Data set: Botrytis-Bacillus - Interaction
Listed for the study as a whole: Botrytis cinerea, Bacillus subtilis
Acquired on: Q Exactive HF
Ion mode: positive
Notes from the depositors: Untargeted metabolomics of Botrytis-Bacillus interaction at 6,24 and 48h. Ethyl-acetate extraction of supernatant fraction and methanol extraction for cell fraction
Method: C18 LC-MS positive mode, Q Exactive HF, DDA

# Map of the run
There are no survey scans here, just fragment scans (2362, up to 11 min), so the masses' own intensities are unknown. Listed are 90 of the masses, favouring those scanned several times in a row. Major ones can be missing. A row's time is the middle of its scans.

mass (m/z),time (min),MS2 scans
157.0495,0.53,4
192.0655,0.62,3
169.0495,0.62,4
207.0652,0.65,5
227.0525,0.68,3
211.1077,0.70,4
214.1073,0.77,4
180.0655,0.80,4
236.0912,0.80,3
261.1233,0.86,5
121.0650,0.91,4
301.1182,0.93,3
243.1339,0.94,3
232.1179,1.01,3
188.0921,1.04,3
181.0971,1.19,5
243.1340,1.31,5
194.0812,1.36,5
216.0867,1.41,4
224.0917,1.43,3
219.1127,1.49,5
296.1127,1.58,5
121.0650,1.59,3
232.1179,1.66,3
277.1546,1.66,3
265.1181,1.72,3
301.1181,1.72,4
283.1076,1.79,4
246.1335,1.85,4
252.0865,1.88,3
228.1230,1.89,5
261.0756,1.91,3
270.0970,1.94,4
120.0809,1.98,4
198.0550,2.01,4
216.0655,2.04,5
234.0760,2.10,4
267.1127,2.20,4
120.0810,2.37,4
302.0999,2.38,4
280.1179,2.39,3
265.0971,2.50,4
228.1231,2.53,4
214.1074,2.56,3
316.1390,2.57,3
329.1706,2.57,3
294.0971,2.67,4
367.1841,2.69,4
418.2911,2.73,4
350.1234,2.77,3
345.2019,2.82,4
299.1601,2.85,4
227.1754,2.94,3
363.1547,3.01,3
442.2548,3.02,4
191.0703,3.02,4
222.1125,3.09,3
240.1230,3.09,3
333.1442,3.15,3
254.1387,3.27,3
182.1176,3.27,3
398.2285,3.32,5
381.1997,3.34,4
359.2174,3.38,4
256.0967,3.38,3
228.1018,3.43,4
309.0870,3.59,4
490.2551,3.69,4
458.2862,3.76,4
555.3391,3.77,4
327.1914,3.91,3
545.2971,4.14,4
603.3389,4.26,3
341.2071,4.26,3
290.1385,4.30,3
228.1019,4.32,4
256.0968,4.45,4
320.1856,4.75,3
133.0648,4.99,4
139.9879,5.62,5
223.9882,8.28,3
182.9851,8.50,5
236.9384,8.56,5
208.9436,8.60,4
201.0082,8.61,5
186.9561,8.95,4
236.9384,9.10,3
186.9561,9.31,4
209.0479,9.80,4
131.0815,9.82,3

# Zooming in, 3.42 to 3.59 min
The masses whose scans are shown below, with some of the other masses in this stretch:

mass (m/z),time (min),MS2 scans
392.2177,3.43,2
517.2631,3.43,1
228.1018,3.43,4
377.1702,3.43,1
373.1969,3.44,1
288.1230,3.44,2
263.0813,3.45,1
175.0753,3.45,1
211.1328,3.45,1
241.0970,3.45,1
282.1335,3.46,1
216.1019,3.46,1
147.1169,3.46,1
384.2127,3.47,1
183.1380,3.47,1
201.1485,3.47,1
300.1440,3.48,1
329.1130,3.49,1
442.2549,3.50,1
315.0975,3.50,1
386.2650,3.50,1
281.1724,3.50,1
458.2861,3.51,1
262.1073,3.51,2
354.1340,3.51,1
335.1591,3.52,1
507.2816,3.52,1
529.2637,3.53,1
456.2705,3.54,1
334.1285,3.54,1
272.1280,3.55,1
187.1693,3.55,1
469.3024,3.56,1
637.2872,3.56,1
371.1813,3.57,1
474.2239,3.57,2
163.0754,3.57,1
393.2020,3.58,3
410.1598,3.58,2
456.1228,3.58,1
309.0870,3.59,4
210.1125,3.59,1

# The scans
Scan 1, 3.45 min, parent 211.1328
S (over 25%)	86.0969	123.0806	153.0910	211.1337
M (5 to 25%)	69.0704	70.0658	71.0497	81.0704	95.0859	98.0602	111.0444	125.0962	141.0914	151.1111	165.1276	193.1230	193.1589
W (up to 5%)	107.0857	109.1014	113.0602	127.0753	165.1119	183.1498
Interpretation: Mass differences fit C2H4O2 to 151.1111. Fragments with one fitting formula: 165.1276 C11H17O+, 141.0914 C8H13O2+, 125.0962 C8H13O+, 123.0806 C8H11O+, 111.0444 C6H7O2+, 95.0859 C7H11+, 86.0969 C5H12N+, 81.0704 C6H9+, 71.0497 C4H7O+, 69.0704 C5H9+. Often a marker: 86.0969 (leucine or isoleucine immonium); isomers are possible.

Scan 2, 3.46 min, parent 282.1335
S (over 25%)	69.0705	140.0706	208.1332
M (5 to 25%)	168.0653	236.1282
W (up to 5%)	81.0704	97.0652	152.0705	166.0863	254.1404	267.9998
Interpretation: Ion C14H20NO5+, likely [M+H]+ of C14H19NO5; structure open. Confidence 0.89.
Possible structures for C14H19NO5 [M+H]+ (probability): CCC(C)C(C(=O)O)N1C(=O)C2C3CCC(O3)C2C1=O 0.18; CC(C)CC(C(=O)O)N1C(=O)C2C3CCC(O3)C2C1=O 0.06; none of these 0.76
Peak formulas, by exact mass: 69.0705 C5H9+; 97.0652 C6H9O+; 140.0706 C7H10NO2+; 168.0653 C8H10NO3+; 208.1332 C12H18NO2+; 236.1282 C13H18NO3+

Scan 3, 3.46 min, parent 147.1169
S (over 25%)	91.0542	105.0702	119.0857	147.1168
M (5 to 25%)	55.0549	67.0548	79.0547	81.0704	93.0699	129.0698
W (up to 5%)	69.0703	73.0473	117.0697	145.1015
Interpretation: Ion formula C11H15+; adduct and structure open. Confidence 1.00.
Peak formulas, by exact mass: 55.0549 C4H7+; 67.0548 C5H7+; 79.0547 C6H7+; 81.0704 C6H9+; 91.0542 C7H7+; 93.0699 C7H9+; 105.0702 C8H9+; 119.0857 C9H11+; 147.1168 C11H15+ precursor

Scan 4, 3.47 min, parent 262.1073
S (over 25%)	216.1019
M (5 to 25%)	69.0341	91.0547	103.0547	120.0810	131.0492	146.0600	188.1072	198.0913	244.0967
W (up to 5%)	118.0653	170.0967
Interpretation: Ion formula C14H16NO4+; adduct and structure open. Confidence 1.00.
Possible structures for C14H15NO4 [M+H]+ (probability): CC1CC(=O)N(C(Cc2ccccc2)C(=O)O)C1=O 0.24; none of these 0.76
Peak formulas, by exact mass: 69.0341 C4H5O+; 91.0547 C7H7+; 103.0547 C8H7+; 118.0653 C8H8N+; 120.0810 C8H10N+; 131.0492 C9H7O+; 146.0600 C9H8NO+; 170.0967 C12H12N+; 188.1072 C12H14NO+; 198.0913 C13H12NO+; 216.1019 C13H14NO2+; 244.0967 C14H14NO3+

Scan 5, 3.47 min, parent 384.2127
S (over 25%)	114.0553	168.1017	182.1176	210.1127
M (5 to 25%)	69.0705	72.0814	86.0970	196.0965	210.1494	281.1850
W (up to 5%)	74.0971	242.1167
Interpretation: Tentative formulas, best first: C18H30N3O6+ 0.74. The first would be C18H29N3O6 as [M+H]+. Under C18H30N3O6+: fragments: 210.1494 C12H20NO2+, 210.1127 C11H16NO3+, 196.0965 C10H14NO3+, 182.1176 C10H16NO2+, 168.1017 C9H14NO2+, 114.0553 C5H8NO2+, 86.0970 C5H12N+, 72.0814 C4H10N+, 69.0705 C5H9+.

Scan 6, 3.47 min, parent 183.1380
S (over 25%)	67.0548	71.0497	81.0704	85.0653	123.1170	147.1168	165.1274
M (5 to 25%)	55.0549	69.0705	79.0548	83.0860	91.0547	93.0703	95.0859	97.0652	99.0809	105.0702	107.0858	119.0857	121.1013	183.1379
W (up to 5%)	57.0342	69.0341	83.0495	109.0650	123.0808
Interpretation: Ion formula C11H19O2+; adduct and structure open. Confidence 1.00.
Peak formulas, by exact mass: 55.0549 C4H7+; 57.0342 C3H5O+; 67.0548 C5H7+; 69.0705 C5H9+; 71.0497 C4H7O+; 79.0548 C6H7+; 81.0704 C6H9+; 83.0495 C5H7O+; 83.0860 C6H11+; 85.0653 C5H9O+; 91.0547 C7H7+; 93.0703 C7H9+; 95.0859 C7H11+; 97.0652 C6H9O+; 99.0809 C6H11O+; 105.0702 C8H9+; 107.0858 C8H11+; 119.0857 C9H11+; 121.1013 C9H13+; 123.0808 C8H11O+; 123.1170 C9H15+; 147.1168 C11H15+; 165.1274 C11H17O+; 183.1379 C11H19O2+ precursor

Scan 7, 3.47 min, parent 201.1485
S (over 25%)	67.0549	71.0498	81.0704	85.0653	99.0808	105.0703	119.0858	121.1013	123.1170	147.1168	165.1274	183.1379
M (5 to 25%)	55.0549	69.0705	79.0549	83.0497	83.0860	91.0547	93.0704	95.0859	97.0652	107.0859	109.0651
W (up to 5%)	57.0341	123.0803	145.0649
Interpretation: Ion formula C11H21O3+; adduct and structure open. Confidence 1.00.
Peak formulas, by exact mass: 55.0549 C4H7+; 67.0549 C5H7+; 69.0705 C5H9+; 71.0498 C4H7O+; 79.0549 C6H7+; 81.0704 C6H9+; 83.0497 C5H7O+; 83.0860 C6H11+; 85.0653 C5H9O+; 91.0547 C7H7+; 93.0704 C7H9+; 95.0859 C7H11+; 97.0652 C6H9O+; 99.0808 C6H11O+; 105.0703 C8H9+; 107.0859 C8H11+; 109.0651 C7H9O+; 119.0858 C9H11+; 121.1013 C9H13+; 123.0803 C8H11O+; 123.1170 C9H15+; 147.1168 C11H15+; 165.1274 C11H17O+; 183.1379 C11H19O2+

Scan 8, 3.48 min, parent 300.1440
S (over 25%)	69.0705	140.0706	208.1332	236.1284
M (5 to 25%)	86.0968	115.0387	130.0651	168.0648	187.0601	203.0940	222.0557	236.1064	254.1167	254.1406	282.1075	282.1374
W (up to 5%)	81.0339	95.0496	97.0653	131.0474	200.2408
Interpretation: Ion C14H22NO6+, likely [M+H]+ of C14H21NO6; structure open. Confidence 0.94.
Possible structures for C14H21NO6 [M+H]+ (probability): CCC(C)C(NC(=O)C12CCCCC1(C(=O)O)O2)C(=O)O (in silico) 0.05; CCC(C)C(NC(=O)C1C2CCC(O2)C1C(=O)O)C(=O)O (in silico) 0.04; O=C(O)CCCCCNC(=O)C1C2CCC(O2)C1C(=O)O 0.04; none of these 0.87
Peak formulas, by exact mass: 69.0705 C5H9+; 81.0339 C5H5O+; 86.0968 C5H12N+; 95.0496 C6H7O+; 97.0653 C6H9O+; 115.0387 C5H7O3+; 130.0651 C9H8N+; 140.0706 C7H10NO2+; 187.0601 C8H11O5+; 208.1332 C12H18NO2+; 236.1284 C13H18NO3+

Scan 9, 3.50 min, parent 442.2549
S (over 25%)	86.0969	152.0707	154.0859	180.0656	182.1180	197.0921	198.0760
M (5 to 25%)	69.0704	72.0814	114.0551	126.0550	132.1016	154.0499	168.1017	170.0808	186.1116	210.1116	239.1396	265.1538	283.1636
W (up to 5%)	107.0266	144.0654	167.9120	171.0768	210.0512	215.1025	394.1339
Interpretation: Ion formula probably C21H36N3O7+. Confidence 0.65.
Peak formulas, by exact mass: 69.0704 C5H9+; 72.0814 C4H10N+; 86.0969 C5H12N+; 114.0551 C5H8NO2+; 126.0550 C6H8NO2+; 132.1016 C6H14NO2+; 144.0654 C6H10NO3+; 152.0707 C8H10NO2+; 154.0499 C7H8NO3+; 154.0859 C8H12NO2+; 168.1017 C9H14NO2+; 170.0808 C8H12NO3+; 171.0768 C7H11N2O3+; 180.0656 C9H10NO3+; 182.1180 C10H16NO2+; 197.0921 C9H13N2O3+; 198.0760 C9H12NO4+; 215.1025 C9H15N2O4+; 239.1396 C12H19N2O3+

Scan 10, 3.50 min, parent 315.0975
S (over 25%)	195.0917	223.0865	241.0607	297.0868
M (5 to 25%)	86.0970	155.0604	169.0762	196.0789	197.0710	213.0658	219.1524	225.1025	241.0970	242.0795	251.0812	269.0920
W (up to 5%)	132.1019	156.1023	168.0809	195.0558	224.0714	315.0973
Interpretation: Ion C16H15N2O5+, likely [M+H]+ of C16H14N2O5; structure open. Confidence 0.98.
Peak formulas, by exact mass: 155.0604 C10H7N2+; 168.0809 C12H10N+; 169.0762 C11H9N2+; 195.0917 C13H11N2+; 197.0710 C12H9N2O+; 213.0658 C12H9N2O2+; 223.0865 C14H11N2O+; 225.1025 C14H13N2O+; 241.0607 C13H9N2O3+; 241.0970 C14H13N2O2+; 251.0812 C15H11N2O2+; 269.0920 C15H13N2O3+; 297.0868 C16H13N2O4+; 315.0973 C16H15N2O5+ precursor

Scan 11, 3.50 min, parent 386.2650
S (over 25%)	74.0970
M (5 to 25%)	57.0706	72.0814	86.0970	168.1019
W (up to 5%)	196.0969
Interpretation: Ion formula probably C19H36N3O5+. The call may need more than this one scan. Confidence 0.62.
Peak formulas, by exact mass: 57.0706 C4H9+; 72.0814 C4H10N+; 74.0970 C4H12N+; 86.0970 C5H12N+; 168.1019 C9H14NO2+

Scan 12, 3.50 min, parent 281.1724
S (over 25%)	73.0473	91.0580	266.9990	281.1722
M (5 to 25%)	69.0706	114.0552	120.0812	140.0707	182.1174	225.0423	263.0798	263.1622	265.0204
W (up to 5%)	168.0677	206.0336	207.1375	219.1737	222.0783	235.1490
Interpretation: Likely siloxane background ion. Confidence 0.95.

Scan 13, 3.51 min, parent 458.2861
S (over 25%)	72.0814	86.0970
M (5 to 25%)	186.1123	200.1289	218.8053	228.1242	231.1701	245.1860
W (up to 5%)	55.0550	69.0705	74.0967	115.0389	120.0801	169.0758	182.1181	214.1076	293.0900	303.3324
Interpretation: Ion C22H40N3O7+, likely [M+H]+ of C22H39N3O7; structure open. Confidence 0.97.
Peak formulas, by exact mass: 72.0814 C4H10N+; 74.0967 C4H12N+; 86.0970 C5H12N+; 115.0389 C5H7O3+; 120.0801 C8H10N+; 186.1123 C9H16NO3+; 200.1289 C10H18NO3+; 214.1076 C10H16NO4+; 228.1242 C11H18NO4+; 231.1701 C11H23N2O3+; 245.1860 C12H25N2O3+

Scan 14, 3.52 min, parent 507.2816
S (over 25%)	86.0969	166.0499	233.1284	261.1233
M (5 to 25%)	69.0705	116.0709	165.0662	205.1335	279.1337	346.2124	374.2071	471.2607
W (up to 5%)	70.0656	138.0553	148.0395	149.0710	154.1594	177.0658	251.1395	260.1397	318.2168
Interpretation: Ion formula C25H39N4O7+; adduct and structure open. This ion alone may not settle the call. Confidence 0.92.
Peak formulas, by exact mass: 69.0705 C5H9+; 86.0969 C5H12N+; 116.0709 C5H10NO2+; 138.0553 C7H8NO2+; 148.0395 C8H6NO2+; 154.1594 C10H20N+; 165.0662 C8H9N2O2+; 166.0499 C8H8NO3+; 205.1335 C12H17N2O+; 233.1284 C13H17N2O2+; 251.1395 C13H19N2O3+; 260.1397 C14H18N3O2+; 261.1233 C14H17N2O3+; 279.1337 C14H19N2O4+; 346.2124 C19H28N3O3+; 471.2607 C25H35N4O5+

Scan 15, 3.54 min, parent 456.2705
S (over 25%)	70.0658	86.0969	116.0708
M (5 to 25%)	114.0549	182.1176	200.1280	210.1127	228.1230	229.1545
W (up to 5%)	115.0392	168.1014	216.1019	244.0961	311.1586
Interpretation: Ion C22H38N3O7+, likely [M+H]+ of C22H37N3O7; structure open. Confidence 0.98. Class: Carboxylic acids and derivatives.
Peak formulas, by exact mass: 70.0658 C4H8N+; 86.0969 C5H12N+; 114.0549 C5H8NO2+; 116.0708 C5H10NO2+; 182.1176 C10H16NO2+; 200.1280 C10H18NO3+; 210.1127 C11H16NO3+; 228.1230 C11H18NO4+; 229.1545 C11H21N2O3+

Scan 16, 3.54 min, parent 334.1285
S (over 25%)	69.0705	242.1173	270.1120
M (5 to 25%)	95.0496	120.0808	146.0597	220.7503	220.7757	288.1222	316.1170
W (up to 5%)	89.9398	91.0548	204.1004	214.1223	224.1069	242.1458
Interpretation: Ion C17H20NO6+, likely [M+H]+ of C17H19NO6; structure open. Confidence 0.89.
Peak formulas, by exact mass: 69.0705 C5H9+; 95.0496 C6H7O+; 120.0808 C8H10N+; 146.0597 C9H8NO+; 214.1223 C14H16NO+; 224.1069 C15H14NO+; 242.1173 C15H16NO2+

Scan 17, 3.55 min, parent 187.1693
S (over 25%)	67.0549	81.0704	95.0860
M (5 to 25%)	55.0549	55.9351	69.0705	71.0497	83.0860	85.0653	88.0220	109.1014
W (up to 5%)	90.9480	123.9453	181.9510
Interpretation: Ion C11H23O2+, likely [M+H]+ of C11H22O2; structure open. Confidence 0.85.
Peak formulas, by exact mass: 55.0549 C4H7+; 67.0549 C5H7+; 69.0705 C5H9+; 71.0497 C4H7O+; 81.0704 C6H9+; 83.0860 C6H11+; 85.0653 C5H9O+; 95.0860 C7H11+; 109.1014 C8H13+

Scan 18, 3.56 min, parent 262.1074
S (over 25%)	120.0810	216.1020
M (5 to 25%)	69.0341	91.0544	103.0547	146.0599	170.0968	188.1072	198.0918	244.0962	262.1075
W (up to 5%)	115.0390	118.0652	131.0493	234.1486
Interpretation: Ion formula C14H16NO4+; adduct and structure open. Confidence 1.00.
Peak formulas, by exact mass: 69.0341 C4H5O+; 91.0544 C7H7+; 103.0547 C8H7+; 118.0652 C8H8N+; 120.0810 C8H10N+; 131.0493 C9H7O+; 146.0599 C9H8NO+; 170.0968 C12H12N+; 188.1072 C12H14NO+; 198.0918 C13H12NO+; 216.1020 C13H14NO2+; 262.1075 C14H16NO4+ precursor

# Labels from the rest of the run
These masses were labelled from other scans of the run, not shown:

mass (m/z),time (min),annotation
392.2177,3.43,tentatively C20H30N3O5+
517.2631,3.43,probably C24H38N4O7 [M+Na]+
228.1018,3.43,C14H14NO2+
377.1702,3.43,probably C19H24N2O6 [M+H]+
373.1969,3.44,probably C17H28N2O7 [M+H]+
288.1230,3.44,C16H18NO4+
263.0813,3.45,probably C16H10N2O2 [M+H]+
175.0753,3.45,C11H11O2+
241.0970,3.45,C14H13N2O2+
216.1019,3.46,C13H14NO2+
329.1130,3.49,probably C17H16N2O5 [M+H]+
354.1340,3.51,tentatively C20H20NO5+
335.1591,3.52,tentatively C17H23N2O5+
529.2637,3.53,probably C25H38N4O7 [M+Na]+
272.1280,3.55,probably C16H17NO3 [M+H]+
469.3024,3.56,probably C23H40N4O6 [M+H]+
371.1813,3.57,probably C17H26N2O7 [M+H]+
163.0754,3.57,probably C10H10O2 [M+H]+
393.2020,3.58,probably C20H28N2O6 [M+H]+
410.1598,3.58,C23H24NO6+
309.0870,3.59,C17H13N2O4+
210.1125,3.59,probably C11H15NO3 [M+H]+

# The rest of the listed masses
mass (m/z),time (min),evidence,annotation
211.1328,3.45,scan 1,unknown
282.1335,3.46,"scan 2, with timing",probably [M+H-H2O]+ of the molecule that gives 300.1440 (C14H21NO6)
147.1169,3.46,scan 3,C11H15+
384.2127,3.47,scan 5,unknown
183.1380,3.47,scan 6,C11H19O2+
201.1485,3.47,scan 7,C11H21O3+
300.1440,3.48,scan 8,probably C14H21NO6 [M+H]+
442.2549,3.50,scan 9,tentatively C21H36N3O7+
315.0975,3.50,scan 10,probably C16H14N2O5 [M+H]+
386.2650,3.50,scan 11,tentatively C19H36N3O5+
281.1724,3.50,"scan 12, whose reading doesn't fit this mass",unknown
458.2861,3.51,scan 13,probably C22H39N3O7 [M+H]+
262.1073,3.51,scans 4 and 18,C14H16NO4+
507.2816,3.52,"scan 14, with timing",probably [M+H]+ of the molecule that gives 529.2637 (C25H38N4O7)
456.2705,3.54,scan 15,probably C22H37N3O7 [M+H]+
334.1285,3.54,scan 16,probably C17H19NO6 [M+H]+
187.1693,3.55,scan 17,probably C11H22O2 [M+H]+
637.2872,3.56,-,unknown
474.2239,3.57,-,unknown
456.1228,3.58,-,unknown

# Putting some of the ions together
- At 3.48 min, 2 masses probably come from one molecule, C14H21NO6: 300.1440 [M+H]+ and 282.1335 [M+H-H2O]+.
- At 3.53 min, 2 masses probably come from one molecule, C25H38N4O7: 529.2637 [M+Na]+ and 507.2816 [M+H]+.